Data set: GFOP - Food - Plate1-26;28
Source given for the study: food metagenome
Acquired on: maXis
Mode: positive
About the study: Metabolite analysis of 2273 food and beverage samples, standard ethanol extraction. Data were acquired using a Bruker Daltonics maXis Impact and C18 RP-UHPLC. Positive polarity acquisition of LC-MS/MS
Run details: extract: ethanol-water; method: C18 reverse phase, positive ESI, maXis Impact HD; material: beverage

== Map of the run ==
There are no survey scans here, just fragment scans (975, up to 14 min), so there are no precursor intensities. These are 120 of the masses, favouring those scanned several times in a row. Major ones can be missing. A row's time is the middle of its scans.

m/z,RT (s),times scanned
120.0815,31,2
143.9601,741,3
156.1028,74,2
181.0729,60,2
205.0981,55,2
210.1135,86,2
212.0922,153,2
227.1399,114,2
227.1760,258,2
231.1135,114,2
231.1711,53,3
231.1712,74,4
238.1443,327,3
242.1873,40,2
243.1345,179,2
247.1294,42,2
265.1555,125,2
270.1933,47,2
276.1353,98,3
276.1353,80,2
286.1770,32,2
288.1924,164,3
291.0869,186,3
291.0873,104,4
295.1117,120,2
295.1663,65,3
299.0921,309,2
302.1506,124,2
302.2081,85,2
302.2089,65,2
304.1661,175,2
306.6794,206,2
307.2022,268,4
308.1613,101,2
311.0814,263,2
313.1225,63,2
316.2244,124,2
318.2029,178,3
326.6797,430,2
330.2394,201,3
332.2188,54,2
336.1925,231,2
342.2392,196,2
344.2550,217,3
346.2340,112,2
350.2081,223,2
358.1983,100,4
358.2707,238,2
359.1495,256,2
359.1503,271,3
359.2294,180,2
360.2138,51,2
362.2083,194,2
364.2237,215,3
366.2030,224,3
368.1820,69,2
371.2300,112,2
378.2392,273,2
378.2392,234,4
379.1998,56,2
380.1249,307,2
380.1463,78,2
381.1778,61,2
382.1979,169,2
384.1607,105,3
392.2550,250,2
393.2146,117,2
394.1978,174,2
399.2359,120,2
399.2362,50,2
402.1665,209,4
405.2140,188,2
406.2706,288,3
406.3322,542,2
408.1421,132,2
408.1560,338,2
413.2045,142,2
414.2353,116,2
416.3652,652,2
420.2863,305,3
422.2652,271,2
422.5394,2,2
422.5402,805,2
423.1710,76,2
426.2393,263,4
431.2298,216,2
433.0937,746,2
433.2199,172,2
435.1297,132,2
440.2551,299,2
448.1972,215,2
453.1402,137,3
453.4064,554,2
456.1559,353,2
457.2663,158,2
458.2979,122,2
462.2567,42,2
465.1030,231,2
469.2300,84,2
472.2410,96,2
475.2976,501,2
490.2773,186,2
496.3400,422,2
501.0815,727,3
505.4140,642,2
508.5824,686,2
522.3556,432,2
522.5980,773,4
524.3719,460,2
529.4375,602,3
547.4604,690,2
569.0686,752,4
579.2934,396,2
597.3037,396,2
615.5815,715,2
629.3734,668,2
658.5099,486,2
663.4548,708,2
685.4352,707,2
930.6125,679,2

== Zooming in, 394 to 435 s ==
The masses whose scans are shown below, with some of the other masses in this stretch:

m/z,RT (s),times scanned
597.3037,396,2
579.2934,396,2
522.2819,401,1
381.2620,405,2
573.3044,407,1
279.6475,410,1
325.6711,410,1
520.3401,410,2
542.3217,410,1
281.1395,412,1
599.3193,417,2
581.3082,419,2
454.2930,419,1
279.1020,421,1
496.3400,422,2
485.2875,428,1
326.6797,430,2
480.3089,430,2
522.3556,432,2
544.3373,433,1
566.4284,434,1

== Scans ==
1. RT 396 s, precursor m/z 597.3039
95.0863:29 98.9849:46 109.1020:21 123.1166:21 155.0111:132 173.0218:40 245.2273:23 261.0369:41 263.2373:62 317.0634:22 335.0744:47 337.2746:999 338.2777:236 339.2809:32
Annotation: A weak lead: LPI 18:2, C27H49O12P, [M+H]+. (p = 0.67).
Peak formulas, by exact mass:
m/z 98.9849 H4O4P+
m/z 155.0111 C3H8O5P+
m/z 173.0218 C3H10O6P+
m/z 261.0369 C6H14O9P+
m/z 263.2373 C18H31O+
m/z 335.0744 C9H20O11P+
m/z 337.2746 C21H37O3+

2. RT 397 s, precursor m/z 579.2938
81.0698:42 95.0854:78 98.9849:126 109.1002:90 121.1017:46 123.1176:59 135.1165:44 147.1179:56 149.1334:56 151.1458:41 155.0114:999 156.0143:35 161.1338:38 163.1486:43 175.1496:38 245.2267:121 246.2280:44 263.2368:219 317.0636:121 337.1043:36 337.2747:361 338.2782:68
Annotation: Appears at about the same time as scan 1, and the two masses fit one molecule, C27H49O12P, as [M+H]+ there and [M+H-H2O]+ here. The ion is then C27H48O11P+.
Peak formulas, by exact mass:
m/z 81.0698 C6H9+
m/z 95.0854 C7H11+
m/z 98.9849 H4O4P+
m/z 121.1017 C9H13+
m/z 123.1176 C9H15+
m/z 135.1165 C10H15+
m/z 147.1179 C11H15+
m/z 149.1334 C11H17+
m/z 155.0114 C3H8O5P+
m/z 163.1486 C12H19+
m/z 245.2267 C18H29+
m/z 263.2368 C18H31O+
m/z 317.0636 C9H18O10P+
m/z 337.2747 C21H37O3+

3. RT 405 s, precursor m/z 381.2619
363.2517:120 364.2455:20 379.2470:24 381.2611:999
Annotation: The ion is C20H38NaO5+. (p = 0.90).
Peak formulas, by exact mass:
m/z 363.2517 C20H36NaO4+
m/z 381.2611 precursor

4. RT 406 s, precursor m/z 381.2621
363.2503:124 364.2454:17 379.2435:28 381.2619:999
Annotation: Ion formula probably C20H38NaO5+. This scan alone may not settle the call. (p = 0.89).
Peak formulas, by exact mass:
m/z 363.2503 C20H36NaO4+
m/z 381.2619 precursor

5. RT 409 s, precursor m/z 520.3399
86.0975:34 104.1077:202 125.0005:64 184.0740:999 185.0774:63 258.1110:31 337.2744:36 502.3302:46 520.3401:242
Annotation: Level 3: LPC 18:2 | C26H50NO7P | [M+H]+.
Peak formulas, by exact mass:
m/z 104.1077 C5H14NO+
m/z 125.0005 C2H6O4P+
m/z 184.0740 C5H15NO4P+
m/z 502.3302 C26H49NO6P+
m/z 520.3401 precursor

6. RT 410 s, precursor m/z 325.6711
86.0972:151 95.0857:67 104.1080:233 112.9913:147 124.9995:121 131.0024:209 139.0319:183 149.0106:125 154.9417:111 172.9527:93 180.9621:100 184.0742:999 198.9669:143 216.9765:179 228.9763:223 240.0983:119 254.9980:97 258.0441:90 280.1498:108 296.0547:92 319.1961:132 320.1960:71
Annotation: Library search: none. No formula scored well. Low-mass fragments fit 104.1080 C5H14NO+, 95.0857 C7H11+, 86.0972 C5H12N+.

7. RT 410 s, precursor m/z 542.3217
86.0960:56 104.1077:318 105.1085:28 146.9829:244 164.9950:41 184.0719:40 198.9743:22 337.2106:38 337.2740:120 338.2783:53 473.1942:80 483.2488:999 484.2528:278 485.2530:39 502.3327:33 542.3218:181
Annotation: Elutes with scan 5, and the two masses fit one molecule, C26H50NO7P, as [M+H]+ there and [M+Na]+ here. So this ion is probably C26H50NNaO7P+.
Peak formulas, by exact mass:
m/z 86.0960 C5H12N+
m/z 104.1077 C5H14NO+
m/z 146.9829 C2H5NaO4P+
m/z 483.2488 C23H41NaO7P+
m/z 542.3218 precursor

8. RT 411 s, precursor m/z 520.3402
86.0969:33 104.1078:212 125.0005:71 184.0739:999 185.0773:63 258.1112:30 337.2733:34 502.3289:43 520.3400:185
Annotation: Level 3: LPC 18:2 | C26H50NO7P | [M+H]+.
Peak formulas, by exact mass:
m/z 104.1078 C5H14NO+
m/z 125.0005 C2H6O4P+
m/z 184.0739 C5H15NO4P+
m/z 502.3289 C26H49NO6P+
m/z 520.3400 precursor

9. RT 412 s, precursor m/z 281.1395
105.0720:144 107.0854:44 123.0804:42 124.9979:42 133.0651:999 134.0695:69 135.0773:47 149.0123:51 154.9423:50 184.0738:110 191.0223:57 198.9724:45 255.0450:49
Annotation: Likely formula C15H20O5 ([M+H]+, ion C15H21O5+). (p = 0.77).
Peak formulas, by exact mass:
m/z 107.0854 C8H11+
m/z 123.0804 C8H11O+
m/z 133.0651 C9H9O+

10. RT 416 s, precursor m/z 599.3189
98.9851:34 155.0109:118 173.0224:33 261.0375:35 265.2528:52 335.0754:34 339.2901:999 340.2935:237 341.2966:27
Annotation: Likely formula C27H51O12P ([M+H]+, ion C27H52O12P+). (p = 0.99).
Peak formulas, by exact mass:
m/z 155.0109 C3H8O5P+
m/z 265.2528 C18H33O+
m/z 339.2901 C21H39O3+

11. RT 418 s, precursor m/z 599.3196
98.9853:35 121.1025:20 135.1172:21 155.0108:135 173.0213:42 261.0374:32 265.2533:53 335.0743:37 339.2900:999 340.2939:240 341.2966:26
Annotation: Likely formula C27H51O12P ([M+H]+, ion C27H52O12P+). (p = 0.99).
Peak formulas, by exact mass:
m/z 155.0108 C3H8O5P+
m/z 173.0213 C3H10O6P+
m/z 265.2533 C18H33O+
m/z 339.2900 C21H39O3+

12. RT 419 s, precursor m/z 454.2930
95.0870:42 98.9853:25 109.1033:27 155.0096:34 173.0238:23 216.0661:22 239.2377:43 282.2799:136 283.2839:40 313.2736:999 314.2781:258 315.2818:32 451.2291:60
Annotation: Fragments are those of a lysophosphatidylethanolamine. Mass fits LPE 16:0, C21H44NO7P, as [M+H]+. The spectrum gives chain length, not branching or attachment site.
Peak formulas, by exact mass:
m/z 95.0870 C7H11+
m/z 239.2377 C16H31O+
m/z 282.2799 C18H36NO+
m/z 313.2736 C19H37O3+

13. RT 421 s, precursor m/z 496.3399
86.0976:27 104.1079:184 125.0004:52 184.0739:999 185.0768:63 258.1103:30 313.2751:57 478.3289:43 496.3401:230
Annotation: [M+H]+ of LPC 16:0, C24H50NO7P (rule-based lipid annotation).
Peak formulas, by exact mass:
m/z 104.1079 C5H14NO+
m/z 125.0004 C2H6O4P+
m/z 184.0739 C5H15NO4P+
m/z 313.2751 C19H37O3+
m/z 478.3289 C24H49NO6P+
m/z 496.3401 precursor

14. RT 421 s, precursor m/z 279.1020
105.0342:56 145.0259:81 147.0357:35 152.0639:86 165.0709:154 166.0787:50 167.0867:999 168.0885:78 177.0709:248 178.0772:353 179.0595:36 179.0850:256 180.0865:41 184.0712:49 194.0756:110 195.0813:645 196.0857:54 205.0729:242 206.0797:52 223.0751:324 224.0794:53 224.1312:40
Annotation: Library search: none. Candidate ion formulas, none certain: C10H19N2O5S+ 0.19.

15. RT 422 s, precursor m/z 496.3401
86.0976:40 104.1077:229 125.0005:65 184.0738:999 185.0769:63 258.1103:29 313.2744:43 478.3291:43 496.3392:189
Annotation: Lipid: LPC 16:0 (C24H50NO7P, [M+H]+). Branching and the place of the chain on the backbone are not determined.
Peak formulas, by exact mass:
m/z 86.0976 C5H12N+
m/z 104.1077 C5H14NO+
m/z 125.0005 C2H6O4P+
m/z 184.0738 C5H15NO4P+
m/z 313.2744 C19H37O3+
m/z 478.3291 C24H49NO6P+
m/z 496.3392 precursor

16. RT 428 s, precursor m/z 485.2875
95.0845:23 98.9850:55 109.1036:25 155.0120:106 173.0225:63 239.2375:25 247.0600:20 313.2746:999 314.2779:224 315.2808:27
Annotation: Lipid LPG 16:0 (C22H45O9P, [M+H]+), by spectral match.
Peak formulas, by exact mass:
m/z 155.0120 C3H8O5P+
m/z 173.0225 C3H10O6P+
m/z 239.2375 C16H31O+
m/z 313.2746 C19H37O3+

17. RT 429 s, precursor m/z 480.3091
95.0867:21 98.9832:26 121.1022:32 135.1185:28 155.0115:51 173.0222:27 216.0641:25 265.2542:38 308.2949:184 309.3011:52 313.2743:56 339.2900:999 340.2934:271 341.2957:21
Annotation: Lipid: LPE 18:1 (C23H46NO7P, [M+H]+). The chain is known only by its carbons and double bonds.
Peak formulas, by exact mass:
m/z 155.0115 C3H8O5P+
m/z 308.2949 C20H38NO+
m/z 313.2743 C19H37O3+
m/z 339.2900 C21H39O3+

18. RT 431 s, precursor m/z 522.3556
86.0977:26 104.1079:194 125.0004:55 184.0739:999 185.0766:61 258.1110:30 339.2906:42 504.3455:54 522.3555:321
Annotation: [M+H]+ of LPC 18:1, C26H52NO7P (rule-based lipid annotation).
Peak formulas, by exact mass:
m/z 104.1079 C5H14NO+
m/z 125.0004 C2H6O4P+
m/z 184.0739 C5H15NO4P+
m/z 339.2906 C21H39O3+
m/z 504.3455 C26H51NO6P+
m/z 522.3555 precursor

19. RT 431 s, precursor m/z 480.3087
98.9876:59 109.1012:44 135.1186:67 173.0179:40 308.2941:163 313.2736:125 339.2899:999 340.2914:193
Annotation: [M+H]+ of LPE 18:1, C23H46NO7P (rule-based lipid annotation).
Peak formulas, by exact mass:
m/z 109.1012 C8H13+
m/z 313.2736 C19H37O3+
m/z 339.2899 C21H39O3+

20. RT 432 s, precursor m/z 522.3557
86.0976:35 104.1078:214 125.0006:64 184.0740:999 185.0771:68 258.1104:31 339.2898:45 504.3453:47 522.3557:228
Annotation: [M+H]+ of LPC 18:1, C26H52NO7P (rule-based lipid annotation).
Peak formulas, by exact mass:
m/z 104.1078 C5H14NO+
m/z 125.0006 C2H6O4P+
m/z 184.0740 C5H15NO4P+
m/z 339.2898 C21H39O3+
m/z 504.3453 C26H51NO6P+
m/z 522.3557 precursor

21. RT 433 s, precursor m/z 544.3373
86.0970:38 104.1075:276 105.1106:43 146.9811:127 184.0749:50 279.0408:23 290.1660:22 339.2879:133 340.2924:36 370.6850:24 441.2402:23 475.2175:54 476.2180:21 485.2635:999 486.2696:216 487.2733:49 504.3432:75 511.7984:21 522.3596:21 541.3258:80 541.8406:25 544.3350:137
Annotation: Elutes with scan 18, and together they fit one molecule, C26H52NO7P, as [M+H]+ there and [M+Na]+ here. Level 3: C26H52NO7P | [M+Na]+ | LPC 18:1 or isomer. The chain is known only by its carbons and double bonds.
Peak formulas, by exact mass:
m/z 86.0970 C5H12N+
m/z 104.1075 C5H14NO+
m/z 339.2879 C19H40NaO3+
m/z 441.2402 C21H39NaO6P+
m/z 485.2635 C23H43NaO7P+

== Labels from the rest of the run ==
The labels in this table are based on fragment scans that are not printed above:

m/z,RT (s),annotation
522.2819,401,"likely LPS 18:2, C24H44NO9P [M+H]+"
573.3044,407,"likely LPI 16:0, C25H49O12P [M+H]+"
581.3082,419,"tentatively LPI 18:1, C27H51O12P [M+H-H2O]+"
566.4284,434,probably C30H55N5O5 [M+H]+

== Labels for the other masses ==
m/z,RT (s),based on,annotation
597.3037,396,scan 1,"tentatively LPI 18:2, C27H49O12P [M+H]+"
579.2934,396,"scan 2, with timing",probably [M+H-H2O]+ of the molecule that gives 597.3037 (tentatively LPI 18:2)
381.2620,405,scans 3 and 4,C20H38NaO5+
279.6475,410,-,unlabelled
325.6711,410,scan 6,unlabelled
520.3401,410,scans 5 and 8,"LPC 18:2, C26H50NO7P [M+H]+"
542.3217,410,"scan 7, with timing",probably [M+Na]+ of the molecule that gives 520.3401 (LPC 18:2)
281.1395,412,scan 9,probably C15H20O5 [M+H]+
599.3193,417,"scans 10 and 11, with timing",probably [M+H]+ of the molecule that gives 581.3082 (tentatively LPI 18:1)
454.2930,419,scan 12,"LPE 16:0, C21H44NO7P [M+H]+"
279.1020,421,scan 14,unlabelled
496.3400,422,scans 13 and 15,"LPC 16:0, C24H50NO7P [M+H]+"
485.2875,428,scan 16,"putatively LPG 16:0, C22H45O9P [M+H]+"
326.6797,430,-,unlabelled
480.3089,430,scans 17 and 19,"LPE 18:1, C23H46NO7P [M+H]+"
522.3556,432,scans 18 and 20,"LPC 18:1, C26H52NO7P [M+H]+"
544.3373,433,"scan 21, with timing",probably [M+Na]+ of the molecule that gives 522.3556 (LPC 18:1)

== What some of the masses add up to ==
- At 396 s, 2 masses probably come from one molecule, tentatively LPI 18:2 (C27H49O12P): 597.3037 [M+H]+ and 579.2934 [M+H-H2O]+.
- At 410 s, 2 masses probably come from one molecule, LPC 18:2 (C26H50NO7P): 520.3401 [M+H]+ and 542.3217 [M+Na]+.
- At 419 s, 2 masses probably come from one molecule, tentatively LPI 18:1 (C27H51O12P): 581.3082 [M+H-H2O]+ and 599.3193 [M+H]+.
- At 432 s, 2 masses probably come from one molecule, LPC 18:1 (C26H52NO7P): 522.3556 [M+H]+ and 544.3373 [M+Na]+.